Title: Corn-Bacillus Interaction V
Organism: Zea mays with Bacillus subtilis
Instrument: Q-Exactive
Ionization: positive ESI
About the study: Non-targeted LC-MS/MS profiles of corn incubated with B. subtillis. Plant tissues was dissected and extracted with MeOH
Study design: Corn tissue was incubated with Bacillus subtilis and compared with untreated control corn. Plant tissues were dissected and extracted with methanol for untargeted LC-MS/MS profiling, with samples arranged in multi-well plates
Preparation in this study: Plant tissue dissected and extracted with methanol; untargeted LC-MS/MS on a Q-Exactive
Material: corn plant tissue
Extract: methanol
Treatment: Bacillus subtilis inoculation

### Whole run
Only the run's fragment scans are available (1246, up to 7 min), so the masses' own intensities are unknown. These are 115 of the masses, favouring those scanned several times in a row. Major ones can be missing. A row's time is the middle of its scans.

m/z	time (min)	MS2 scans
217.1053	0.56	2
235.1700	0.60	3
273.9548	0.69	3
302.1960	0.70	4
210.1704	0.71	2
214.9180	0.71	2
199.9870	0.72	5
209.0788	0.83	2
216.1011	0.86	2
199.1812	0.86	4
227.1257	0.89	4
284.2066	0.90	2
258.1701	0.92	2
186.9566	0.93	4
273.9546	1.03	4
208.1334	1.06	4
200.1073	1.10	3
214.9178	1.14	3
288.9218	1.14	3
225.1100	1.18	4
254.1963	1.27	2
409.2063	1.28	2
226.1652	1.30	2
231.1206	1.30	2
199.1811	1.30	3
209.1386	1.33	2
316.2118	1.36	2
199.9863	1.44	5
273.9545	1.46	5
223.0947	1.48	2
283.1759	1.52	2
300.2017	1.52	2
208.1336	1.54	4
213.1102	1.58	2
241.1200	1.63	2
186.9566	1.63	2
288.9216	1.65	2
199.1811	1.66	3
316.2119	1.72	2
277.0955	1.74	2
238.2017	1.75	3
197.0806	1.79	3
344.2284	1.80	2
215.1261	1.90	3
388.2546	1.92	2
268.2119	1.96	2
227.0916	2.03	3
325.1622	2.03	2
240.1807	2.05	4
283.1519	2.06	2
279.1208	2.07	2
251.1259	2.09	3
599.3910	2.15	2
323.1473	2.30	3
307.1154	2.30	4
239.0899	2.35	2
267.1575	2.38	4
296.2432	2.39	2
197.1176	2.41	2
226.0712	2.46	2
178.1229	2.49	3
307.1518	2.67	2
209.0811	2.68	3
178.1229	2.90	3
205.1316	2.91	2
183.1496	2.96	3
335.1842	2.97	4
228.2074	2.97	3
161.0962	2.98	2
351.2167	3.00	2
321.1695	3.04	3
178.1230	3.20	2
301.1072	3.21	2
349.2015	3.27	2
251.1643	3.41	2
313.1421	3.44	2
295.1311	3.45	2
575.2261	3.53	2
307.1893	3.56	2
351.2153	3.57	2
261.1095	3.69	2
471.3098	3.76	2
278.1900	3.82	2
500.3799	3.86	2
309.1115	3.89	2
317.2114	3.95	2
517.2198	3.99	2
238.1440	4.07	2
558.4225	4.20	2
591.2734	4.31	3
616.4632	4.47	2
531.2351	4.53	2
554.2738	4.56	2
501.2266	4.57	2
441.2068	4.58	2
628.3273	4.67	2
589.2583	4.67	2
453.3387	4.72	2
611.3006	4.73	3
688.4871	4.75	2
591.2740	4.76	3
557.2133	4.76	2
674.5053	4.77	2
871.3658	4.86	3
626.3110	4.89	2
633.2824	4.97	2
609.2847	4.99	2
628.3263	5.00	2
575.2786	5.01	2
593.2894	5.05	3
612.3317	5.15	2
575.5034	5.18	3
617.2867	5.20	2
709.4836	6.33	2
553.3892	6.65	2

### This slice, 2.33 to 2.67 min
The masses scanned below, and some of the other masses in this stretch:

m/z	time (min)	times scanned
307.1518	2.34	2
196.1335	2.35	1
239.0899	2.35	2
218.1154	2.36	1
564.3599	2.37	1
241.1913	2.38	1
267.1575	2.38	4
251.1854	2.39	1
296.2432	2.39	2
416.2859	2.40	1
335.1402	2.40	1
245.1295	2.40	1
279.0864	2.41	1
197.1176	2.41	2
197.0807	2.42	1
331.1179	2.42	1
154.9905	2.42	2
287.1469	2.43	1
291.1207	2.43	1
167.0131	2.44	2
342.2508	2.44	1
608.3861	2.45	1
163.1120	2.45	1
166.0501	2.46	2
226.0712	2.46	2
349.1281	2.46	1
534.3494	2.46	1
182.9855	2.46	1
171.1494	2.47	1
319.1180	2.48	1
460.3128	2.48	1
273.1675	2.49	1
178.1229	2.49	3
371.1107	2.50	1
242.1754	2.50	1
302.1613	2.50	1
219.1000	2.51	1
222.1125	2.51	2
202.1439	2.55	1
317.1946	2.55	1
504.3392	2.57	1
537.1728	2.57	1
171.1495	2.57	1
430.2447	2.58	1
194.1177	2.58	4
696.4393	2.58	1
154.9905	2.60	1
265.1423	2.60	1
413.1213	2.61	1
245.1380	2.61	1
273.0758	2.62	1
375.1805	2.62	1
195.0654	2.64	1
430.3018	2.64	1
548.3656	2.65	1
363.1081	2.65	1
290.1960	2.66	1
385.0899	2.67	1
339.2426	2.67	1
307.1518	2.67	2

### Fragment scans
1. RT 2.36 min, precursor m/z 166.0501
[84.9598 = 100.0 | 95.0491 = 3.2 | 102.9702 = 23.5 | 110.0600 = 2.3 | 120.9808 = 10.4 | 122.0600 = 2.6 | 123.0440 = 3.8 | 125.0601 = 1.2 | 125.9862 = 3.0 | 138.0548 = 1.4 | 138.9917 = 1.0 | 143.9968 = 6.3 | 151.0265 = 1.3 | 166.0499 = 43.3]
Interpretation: Composition C8H8NO3+; not identified further. Possibly formed in the source. Much of the strong signal is not assigned to this ion.

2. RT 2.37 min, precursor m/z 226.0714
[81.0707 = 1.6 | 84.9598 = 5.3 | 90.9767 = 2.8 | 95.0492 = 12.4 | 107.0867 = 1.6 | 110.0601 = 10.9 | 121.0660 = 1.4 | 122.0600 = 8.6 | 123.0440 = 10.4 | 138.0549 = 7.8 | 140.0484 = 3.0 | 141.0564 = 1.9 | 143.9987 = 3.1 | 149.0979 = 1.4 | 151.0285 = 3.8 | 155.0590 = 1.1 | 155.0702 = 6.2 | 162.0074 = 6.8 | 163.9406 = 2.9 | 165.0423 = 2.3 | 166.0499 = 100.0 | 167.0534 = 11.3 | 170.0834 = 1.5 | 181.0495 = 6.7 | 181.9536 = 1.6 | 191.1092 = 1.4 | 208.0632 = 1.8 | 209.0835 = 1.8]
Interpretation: Tentatively HDMBOA, COc1ccc2c(c1)OC(O)C(=O)N2OC (C10H11NO5, [M+H]+). (p = 0.64).
Structure candidates for C10H11NO5 [M+H]+, most likely first:
  HDMBOA, COc1ccc2c(c1)OC(O)C(=O)N2OC 0.64
  4-hydroxy-2,7-dimethoxy-1,4-benzoxazin-3-one, COc1ccc2c(c1)OC(OC)C(=O)N2O 0.04
  COC(=O)C(=O)Nc1cc(OC)ccc1O (in silico) 0.03
  other 0.29
Peak formulas, by exact mass:
  m/z 181.0495 C9H9O4+
  m/z 166.0499 C8H8NO3+
  m/z 155.0702 C8H11O3+
  m/z 138.0549 C7H8NO2+
  m/z 123.0440 C7H7O2+
  m/z 122.0600 C7H8NO+
  m/z 110.0601 C6H8NO+
  m/z 95.0492 C6H7O+

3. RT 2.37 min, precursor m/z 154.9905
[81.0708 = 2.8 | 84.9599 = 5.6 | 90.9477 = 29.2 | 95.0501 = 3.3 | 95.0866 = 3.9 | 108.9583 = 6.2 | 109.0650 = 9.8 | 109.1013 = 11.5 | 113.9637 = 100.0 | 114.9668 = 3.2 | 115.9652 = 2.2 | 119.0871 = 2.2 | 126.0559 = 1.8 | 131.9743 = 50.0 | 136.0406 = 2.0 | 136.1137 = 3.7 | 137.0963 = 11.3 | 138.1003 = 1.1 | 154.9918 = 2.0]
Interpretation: Probably not a sample metabolite as such: iron adduct ion, FeC4H7N2O+. (p = 0.92)

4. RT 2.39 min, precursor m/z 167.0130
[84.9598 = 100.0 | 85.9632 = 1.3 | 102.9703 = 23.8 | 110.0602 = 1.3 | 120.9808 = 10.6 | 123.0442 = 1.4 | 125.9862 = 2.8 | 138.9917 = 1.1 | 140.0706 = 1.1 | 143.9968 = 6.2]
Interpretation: Likely inorganic or metal-containing ion. (p = 0.80)

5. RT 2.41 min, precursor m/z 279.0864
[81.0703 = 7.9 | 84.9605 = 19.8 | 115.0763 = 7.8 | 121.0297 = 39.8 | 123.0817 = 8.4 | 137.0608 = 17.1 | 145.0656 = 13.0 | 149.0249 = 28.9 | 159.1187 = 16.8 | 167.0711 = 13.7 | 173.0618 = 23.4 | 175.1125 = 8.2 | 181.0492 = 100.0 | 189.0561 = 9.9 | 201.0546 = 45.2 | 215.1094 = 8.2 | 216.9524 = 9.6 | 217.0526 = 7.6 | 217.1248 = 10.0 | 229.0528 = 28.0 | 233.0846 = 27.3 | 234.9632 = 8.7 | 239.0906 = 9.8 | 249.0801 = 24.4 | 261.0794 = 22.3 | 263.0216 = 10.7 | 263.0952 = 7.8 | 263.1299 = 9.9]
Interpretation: Likely formula C14H14O6 ([M+H]+, ion C14H15O6+).

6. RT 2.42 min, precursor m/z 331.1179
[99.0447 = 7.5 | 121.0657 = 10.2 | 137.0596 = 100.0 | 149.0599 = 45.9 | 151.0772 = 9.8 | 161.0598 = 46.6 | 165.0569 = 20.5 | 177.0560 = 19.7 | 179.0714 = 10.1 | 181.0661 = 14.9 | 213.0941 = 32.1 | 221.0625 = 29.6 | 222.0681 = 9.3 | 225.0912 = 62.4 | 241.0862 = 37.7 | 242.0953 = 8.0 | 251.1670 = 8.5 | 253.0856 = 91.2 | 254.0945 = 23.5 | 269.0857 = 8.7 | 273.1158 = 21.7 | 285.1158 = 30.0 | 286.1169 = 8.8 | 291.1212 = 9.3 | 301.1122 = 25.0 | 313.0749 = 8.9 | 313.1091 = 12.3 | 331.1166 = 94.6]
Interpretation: Tentatively Ficusal, COc1cc(C2Oc3c(OC)cc(C=O)cc3C2CO)ccc1O or a related isomer (C18H18O6, [M+H]+). (p = 0.50).
Structure candidates for C18H18O6 [M+H]+, most likely first:
  Ficusal, COc1cc(C2Oc3c(OC)cc(C=O)cc3C2CO)ccc1O 0.34
  COc1cc(O)cc(C2Oc3c(OC)cc(C=O)cc3C2CO)c1 0.10
  other 0.56
Peak formulas, by exact mass:
  m/z 331.1166 precursor
  m/z 254.0945 C16H14O3+•
  m/z 253.0856 C16H13O3+
  m/z 241.0862 C15H13O3+
  m/z 225.0912 C15H13O2+
  m/z 161.0598 C10H9O2+
  m/z 149.0599 C9H9O2+
  m/z 137.0596 C8H9O2+
  m/z 121.0657 C8H9O+
  m/z 99.0447 C5H7O2+

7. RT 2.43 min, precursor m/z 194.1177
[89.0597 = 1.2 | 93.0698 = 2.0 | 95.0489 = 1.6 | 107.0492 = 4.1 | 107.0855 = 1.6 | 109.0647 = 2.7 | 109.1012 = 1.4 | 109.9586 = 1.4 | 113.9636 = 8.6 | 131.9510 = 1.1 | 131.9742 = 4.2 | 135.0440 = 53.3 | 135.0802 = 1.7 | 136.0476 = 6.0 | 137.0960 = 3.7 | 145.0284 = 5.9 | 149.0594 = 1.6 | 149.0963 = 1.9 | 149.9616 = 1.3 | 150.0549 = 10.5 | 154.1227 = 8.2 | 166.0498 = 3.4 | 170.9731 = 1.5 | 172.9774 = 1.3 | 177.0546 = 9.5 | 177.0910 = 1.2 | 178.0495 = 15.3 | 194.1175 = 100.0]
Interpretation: Likely formula C11H15NO2 ([M+H]+, ion C11H16NO2+). (p = 0.71).
Peak formulas, by exact mass:
  m/z 194.1175 precursor
  m/z 150.0549 C8H8NO2+
  m/z 137.0960 C9H13O+
  m/z 135.0440 C8H7O2+
  m/z 109.0647 C7H9O+
  m/z 107.0492 C7H7O+

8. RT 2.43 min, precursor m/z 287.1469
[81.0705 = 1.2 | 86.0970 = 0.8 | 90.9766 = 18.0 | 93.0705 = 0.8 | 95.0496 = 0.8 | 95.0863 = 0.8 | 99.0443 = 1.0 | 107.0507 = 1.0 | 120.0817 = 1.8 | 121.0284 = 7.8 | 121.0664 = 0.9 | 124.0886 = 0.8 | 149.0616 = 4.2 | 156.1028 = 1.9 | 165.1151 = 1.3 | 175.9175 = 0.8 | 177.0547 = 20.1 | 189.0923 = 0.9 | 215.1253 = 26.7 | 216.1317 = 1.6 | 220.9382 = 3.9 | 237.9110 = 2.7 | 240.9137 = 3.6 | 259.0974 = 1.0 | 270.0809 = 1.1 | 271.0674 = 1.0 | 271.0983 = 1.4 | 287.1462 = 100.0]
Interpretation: Tentative composition C12H24NaO6+.

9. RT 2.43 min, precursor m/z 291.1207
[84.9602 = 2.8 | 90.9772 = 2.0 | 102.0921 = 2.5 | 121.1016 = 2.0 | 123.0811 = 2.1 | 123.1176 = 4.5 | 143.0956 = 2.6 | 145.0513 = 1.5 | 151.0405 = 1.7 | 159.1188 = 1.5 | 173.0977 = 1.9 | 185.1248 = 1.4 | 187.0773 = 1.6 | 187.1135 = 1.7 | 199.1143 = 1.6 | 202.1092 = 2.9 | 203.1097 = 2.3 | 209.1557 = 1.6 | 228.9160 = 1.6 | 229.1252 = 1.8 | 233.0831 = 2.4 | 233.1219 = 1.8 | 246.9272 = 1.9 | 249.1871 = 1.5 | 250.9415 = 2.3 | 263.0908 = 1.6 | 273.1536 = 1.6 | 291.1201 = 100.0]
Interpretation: Tentative composition C14H20NaO5+.

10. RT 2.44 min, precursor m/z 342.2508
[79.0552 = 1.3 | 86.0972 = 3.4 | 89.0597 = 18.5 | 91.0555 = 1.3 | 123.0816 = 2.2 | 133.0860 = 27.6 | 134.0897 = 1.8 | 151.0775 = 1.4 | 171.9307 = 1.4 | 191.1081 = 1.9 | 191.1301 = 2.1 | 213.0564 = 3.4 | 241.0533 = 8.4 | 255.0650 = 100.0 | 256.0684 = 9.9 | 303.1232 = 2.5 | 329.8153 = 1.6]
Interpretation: By mass alone: 133.0860 C6H13O3+, 89.0597 C4H9O2+.

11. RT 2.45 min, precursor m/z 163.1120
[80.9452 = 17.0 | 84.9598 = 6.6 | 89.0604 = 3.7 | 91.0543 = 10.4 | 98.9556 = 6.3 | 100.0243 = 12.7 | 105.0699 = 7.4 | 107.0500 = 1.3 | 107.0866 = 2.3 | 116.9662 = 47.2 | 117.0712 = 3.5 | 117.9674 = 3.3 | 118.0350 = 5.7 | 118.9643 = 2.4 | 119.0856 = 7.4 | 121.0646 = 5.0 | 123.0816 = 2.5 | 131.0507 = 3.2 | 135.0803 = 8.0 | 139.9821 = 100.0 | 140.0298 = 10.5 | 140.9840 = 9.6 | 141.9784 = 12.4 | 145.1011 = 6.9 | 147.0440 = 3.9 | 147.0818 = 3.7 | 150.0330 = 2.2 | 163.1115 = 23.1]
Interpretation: Composition C11H15O+; not identified further. A better scan would help confirm this. Much of the strong signal is not assigned to this ion.

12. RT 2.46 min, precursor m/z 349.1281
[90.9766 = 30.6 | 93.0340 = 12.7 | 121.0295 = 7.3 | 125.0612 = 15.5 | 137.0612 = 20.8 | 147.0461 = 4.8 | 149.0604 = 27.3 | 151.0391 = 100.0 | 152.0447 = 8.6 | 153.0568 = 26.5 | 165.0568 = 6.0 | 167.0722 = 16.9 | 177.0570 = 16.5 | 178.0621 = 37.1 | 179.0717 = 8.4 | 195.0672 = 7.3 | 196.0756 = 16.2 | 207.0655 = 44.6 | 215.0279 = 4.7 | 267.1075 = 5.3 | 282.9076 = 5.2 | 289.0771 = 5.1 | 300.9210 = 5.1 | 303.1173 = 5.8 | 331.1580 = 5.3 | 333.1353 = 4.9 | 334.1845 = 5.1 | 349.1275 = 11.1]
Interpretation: Likely formula C18H20O7 ([M+H]+, ion C18H21O7+). (p = 0.90).
Structure candidates for C18H20O7 [M+H]+, most likely first:
  COc1cc(C(=O)C(CO)Oc2c(OC)cccc2OC)ccc1O (in silico) 0.09
  COc1cc(C(=O)C(CO)Oc2ccc(CO)cc2OC)ccc1O (in silico) 0.03
  other 0.88
Peak formulas, by exact mass:
  m/z 349.1275 precursor
  m/z 207.0655 C11H11O4+
  m/z 178.0621 C10H10O3+•
  m/z 151.0391 C8H7O3+
  m/z 149.0604 C9H9O2+
  m/z 93.0340 C6H5O+

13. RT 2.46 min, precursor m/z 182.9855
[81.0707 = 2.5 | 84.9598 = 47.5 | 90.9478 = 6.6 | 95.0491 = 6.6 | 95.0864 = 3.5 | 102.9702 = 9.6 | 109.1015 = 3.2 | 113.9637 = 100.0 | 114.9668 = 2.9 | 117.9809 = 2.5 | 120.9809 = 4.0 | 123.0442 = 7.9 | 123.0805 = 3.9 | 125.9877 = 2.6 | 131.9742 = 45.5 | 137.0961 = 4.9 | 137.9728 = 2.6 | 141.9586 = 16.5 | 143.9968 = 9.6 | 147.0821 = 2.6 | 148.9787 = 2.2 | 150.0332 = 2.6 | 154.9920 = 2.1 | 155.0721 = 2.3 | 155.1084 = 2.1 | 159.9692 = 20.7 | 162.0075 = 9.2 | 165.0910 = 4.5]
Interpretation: Likely inorganic or metal-containing ion. (p = 0.80)

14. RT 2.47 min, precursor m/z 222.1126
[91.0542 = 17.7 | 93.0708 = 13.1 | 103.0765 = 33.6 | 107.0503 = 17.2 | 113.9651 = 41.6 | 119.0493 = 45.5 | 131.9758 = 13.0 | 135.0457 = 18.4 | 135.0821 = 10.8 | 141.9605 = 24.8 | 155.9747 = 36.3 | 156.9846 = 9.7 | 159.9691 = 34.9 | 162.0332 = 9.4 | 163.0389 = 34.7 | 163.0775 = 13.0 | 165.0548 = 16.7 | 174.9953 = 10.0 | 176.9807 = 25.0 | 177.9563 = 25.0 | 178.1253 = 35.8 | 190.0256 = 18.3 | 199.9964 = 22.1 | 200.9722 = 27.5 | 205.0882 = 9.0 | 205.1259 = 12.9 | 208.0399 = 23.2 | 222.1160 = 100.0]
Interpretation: Neutral losses: C3H9N to 163.0389, C5H7NO3 to 93.0708. By mass alone: 91.0542 C7H7+.

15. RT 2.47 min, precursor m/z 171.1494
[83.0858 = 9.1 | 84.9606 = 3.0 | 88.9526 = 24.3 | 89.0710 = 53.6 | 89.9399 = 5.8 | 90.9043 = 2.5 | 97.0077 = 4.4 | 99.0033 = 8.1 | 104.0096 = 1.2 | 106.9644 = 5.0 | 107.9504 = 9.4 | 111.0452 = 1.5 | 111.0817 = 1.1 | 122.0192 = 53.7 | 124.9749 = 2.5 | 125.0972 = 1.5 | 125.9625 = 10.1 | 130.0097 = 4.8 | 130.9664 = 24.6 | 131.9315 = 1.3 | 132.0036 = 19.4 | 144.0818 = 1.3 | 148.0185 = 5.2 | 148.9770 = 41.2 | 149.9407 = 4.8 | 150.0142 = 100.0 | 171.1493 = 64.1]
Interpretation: Composition C9H19N2O+; not identified further. This ion alone may not settle the call. Much of the strong signal is not assigned to this ion.

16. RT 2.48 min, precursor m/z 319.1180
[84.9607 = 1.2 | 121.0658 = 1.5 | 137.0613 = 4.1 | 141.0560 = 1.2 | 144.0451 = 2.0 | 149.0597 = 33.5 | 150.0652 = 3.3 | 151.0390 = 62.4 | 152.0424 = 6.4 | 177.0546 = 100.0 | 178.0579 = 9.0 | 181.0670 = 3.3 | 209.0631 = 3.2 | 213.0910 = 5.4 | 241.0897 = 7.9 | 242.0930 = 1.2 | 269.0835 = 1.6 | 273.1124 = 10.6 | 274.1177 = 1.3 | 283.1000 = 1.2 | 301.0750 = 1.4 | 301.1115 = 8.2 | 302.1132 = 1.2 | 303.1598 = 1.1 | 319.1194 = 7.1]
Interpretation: Likely formula C17H18O6 ([M+H]+, ion C17H19O6+). (p = 0.99).
Structure candidates for C17H18O6 [M+H]+, most likely first:
  COc1cc(C(=O)C(CO)c2ccc(O)c(OC)c2)ccc1O 0.41
  Erone, COc1cc(C(=O)C(CO)Oc2ccccc2OC)ccc1O 0.18
  COc1ccc(C(=O)C(O)Cc2ccc(O)c(OC)c2)c(O)c1 0.07
  COc1ccc(O)c(C(=O)C(CO)c2ccc(OC)c(O)c2)c1 0.04
  other 0.30
Peak formulas, by exact mass:
  m/z 319.1194 precursor
  m/z 273.1124 C16H17O4+
  m/z 213.0910 C14H13O2+
  m/z 177.0546 C10H9O3+
  m/z 151.0390 C8H7O3+
  m/z 149.0597 C9H9O2+

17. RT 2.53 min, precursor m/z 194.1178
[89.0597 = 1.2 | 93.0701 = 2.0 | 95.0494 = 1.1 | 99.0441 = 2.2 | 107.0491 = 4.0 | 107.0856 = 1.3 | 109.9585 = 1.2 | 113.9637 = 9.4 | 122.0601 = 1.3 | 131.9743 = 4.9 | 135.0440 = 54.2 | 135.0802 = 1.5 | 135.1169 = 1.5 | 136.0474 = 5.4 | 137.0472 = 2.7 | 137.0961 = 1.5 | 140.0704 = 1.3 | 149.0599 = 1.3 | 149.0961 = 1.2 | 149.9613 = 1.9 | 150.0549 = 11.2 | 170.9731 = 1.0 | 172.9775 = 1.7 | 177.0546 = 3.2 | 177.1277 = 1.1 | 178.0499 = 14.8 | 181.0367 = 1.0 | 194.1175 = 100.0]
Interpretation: Likely formula C11H15NO2 ([M+H]+, ion C11H16NO2+). (p = 0.72).
Peak formulas, by exact mass:
  m/z 194.1175 precursor
  m/z 150.0549 C8H8NO2+
  m/z 135.0440 C8H7O2+
  m/z 107.0491 C7H7O+
  m/z 99.0441 C5H7O2+

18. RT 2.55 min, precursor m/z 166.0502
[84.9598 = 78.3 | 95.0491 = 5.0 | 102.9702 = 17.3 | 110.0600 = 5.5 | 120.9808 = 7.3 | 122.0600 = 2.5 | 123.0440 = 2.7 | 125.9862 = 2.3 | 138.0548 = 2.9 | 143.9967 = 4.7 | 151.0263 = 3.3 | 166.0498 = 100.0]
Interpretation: Tentative composition C8H8NO3+. Possibly formed in the source.

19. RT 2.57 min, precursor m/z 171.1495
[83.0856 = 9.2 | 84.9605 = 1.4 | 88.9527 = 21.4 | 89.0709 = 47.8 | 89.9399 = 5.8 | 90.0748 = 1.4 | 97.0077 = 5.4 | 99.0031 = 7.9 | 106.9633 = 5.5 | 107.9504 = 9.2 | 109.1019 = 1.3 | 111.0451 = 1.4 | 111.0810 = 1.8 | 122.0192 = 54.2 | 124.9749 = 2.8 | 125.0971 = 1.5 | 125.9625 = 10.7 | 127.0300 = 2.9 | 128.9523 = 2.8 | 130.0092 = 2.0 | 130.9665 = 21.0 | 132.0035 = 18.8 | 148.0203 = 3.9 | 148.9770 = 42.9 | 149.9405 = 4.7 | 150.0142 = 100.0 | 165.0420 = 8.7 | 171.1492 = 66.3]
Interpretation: Tentative composition C9H19N2O+. This ion alone may not settle the call. Much of the strong signal is not assigned to this ion.

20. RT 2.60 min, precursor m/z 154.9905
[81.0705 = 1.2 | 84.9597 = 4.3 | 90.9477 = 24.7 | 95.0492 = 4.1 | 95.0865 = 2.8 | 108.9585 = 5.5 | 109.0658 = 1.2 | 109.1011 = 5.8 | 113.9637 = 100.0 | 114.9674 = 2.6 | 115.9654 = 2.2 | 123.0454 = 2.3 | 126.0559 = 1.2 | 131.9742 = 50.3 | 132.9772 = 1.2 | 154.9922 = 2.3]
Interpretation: Probably not a sample metabolite as such: iron adduct ion, FeC4H7N2O+. (p = 0.92)

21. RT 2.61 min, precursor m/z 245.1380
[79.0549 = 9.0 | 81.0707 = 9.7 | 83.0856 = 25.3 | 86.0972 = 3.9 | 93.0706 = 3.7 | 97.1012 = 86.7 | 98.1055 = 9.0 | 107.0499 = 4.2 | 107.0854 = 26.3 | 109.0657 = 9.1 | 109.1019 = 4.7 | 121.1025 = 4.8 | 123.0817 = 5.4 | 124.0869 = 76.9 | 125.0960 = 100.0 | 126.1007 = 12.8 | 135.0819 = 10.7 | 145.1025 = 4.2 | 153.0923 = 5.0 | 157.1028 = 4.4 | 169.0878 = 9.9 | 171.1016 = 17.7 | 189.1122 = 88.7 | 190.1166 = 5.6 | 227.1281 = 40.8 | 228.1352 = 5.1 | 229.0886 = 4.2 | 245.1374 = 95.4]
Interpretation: Composition C12H21O5+; not identified further. (p = 0.99).
Peak formulas, by exact mass:
  m/z 245.1374 precursor
  m/z 227.1281 C12H19O4+
  m/z 189.1122 C9H17O4+
  m/z 171.1016 C9H15O3+
  m/z 125.0960 C8H13O+
  m/z 109.1019 C8H13+
  m/z 109.0657 C7H9O+
  m/z 107.0854 C8H11+
  m/z 107.0499 C7H7O+
  m/z 97.1012 C7H13+
  m/z 83.0856 C6H11+
  m/z 81.0707 C6H9+
  m/z 79.0549 C6H7+

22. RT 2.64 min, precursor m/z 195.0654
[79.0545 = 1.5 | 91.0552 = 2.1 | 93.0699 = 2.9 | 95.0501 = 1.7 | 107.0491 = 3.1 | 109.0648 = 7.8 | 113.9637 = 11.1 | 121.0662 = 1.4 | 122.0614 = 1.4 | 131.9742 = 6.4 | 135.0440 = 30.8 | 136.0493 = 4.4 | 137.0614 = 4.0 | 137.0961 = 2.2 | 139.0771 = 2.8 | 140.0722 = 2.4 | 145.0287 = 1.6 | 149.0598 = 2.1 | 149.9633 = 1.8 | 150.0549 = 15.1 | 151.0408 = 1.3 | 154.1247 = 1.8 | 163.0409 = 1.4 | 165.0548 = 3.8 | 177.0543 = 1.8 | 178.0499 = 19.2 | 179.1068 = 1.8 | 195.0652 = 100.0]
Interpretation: Composition C10H11O4+; not identified further.

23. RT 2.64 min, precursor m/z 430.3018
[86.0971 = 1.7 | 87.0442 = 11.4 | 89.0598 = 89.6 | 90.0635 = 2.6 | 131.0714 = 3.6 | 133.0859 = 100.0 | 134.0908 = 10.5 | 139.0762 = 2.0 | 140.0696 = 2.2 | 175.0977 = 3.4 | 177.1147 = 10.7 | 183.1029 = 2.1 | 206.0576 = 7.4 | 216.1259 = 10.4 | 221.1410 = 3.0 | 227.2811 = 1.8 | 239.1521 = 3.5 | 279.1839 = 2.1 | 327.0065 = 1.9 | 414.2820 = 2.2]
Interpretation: Likely formula C19H40O9 ([M+NH4]+, ion C19H44NO9+). (p = 0.98).
Structure candidates for C19H40O9 [M+NH4]+, most likely first:
  CC(CO)OCC(C)OCC(C)OCCOCCOCCOCCOCCO (in silico) 0.15
  CCCOCCOCCOCCOCCOCCOCCOCCOCCO 0.07
  CC(C)OCCOCCOCCOCCOCCOCCOCCOCCO 0.04
  CC(O)COC(C)COC(C)COCCOCCOCCOCCOCCO (in silico) 0.03
  other 0.71
Peak formulas, by exact mass:
  m/z 177.1147 C11H15NO+•
  m/z 133.0859 C6H13O3+
  m/z 89.0598 C4H9O2+
  m/z 87.0442 C4H7O2+

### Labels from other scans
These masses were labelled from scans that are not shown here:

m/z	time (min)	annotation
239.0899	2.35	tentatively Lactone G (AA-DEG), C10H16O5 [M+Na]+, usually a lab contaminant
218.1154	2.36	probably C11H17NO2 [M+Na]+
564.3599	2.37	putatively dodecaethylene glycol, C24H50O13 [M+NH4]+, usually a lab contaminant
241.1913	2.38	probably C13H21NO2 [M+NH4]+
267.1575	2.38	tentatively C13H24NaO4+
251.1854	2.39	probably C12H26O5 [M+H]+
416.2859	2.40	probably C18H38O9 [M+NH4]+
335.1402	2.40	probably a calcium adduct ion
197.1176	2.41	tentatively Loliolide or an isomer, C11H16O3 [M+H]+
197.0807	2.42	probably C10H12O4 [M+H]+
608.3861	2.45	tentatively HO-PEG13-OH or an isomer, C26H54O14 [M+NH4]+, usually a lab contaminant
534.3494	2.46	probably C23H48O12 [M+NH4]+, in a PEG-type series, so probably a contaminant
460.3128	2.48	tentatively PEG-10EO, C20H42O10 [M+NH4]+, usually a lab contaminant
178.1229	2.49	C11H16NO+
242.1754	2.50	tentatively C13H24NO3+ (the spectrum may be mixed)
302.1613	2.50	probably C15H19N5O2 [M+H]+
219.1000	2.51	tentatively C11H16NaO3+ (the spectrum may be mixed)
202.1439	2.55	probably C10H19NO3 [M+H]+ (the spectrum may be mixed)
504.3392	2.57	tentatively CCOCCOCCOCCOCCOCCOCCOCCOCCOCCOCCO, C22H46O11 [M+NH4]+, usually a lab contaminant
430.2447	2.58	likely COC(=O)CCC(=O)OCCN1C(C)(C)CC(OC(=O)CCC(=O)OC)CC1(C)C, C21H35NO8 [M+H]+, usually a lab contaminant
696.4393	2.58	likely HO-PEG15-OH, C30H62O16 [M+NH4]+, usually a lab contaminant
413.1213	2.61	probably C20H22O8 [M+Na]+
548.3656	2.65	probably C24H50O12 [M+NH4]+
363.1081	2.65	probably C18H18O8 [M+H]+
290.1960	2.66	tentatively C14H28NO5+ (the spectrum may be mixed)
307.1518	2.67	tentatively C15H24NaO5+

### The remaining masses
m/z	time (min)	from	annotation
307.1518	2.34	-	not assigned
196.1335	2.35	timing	probably [M+H]+ of the molecule that gives 218.1154 (C11H17NO2)
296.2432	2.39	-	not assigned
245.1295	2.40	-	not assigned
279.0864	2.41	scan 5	probably C14H14O6 [M+H]+
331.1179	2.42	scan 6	tentatively Ficusal or an isomer, C18H18O6 [M+H]+
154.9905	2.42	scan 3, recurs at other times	probably an iron adduct ion (perhaps background, or a peak's tail)
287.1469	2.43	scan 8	tentatively C12H24NaO6+
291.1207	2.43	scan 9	tentatively C14H20NaO5+
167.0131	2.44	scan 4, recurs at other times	probably an inorganic or metal-containing ion (perhaps background, or a peak's tail)
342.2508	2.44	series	likely an ethoxylated polymer, one of a series 44.026 Da apart in neutral mass
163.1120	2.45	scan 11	probably C11H15O+ (the spectrum may be mixed)
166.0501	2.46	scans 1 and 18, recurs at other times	probably C8H8NO3+ (the spectrum may be mixed) (perhaps background, or a peak's tail)
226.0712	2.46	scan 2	tentatively HDMBOA, C10H11NO5 [M+H]+
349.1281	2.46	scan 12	probably C18H20O7 [M+H]+
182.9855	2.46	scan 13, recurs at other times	probably an inorganic or metal-containing ion (perhaps background, or a peak's tail)
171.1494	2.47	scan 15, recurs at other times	probably C9H19N2O+ (the spectrum may be mixed) (perhaps background, or a peak's tail)
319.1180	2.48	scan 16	probably C17H18O6 [M+H]+
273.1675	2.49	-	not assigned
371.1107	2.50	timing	probably [M+Na]+ of the molecule that gives 349.1281 (C18H20O7)
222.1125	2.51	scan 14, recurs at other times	not assigned (perhaps background, or a peak's tail)
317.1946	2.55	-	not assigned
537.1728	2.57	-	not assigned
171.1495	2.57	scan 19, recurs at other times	tentatively C9H19N2O+ (the spectrum may be mixed) (perhaps background, or a peak's tail)
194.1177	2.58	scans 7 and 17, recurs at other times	probably C11H15NO2 [M+H]+ (perhaps background, or a peak's tail)
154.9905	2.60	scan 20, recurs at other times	probably an iron adduct ion (perhaps background, or a peak's tail)
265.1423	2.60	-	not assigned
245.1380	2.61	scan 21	C12H21O5+
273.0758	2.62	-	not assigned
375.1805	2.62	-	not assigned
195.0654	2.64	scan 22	probably C10H11O4+
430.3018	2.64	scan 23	probably C19H40O9 [M+NH4]+, in a PEG-type series, so probably a contaminant
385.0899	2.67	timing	probably [M+Na]+ of the molecule that gives 363.1081 (C18H18O8)
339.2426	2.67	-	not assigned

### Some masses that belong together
- At 2.36 min, 2 masses probably come from one molecule, C11H17NO2: 218.1154 [M+Na]+ and 196.1335 [M+H]+.
- At 2.46 min, 2 masses probably come from one molecule, C18H20O7: 349.1281 [M+H]+ and 371.1107 [M+Na]+.
- At 2.65 min, 2 masses probably come from one molecule, C18H18O8: 363.1081 [M+H]+ and 385.0899 [M+Na]+.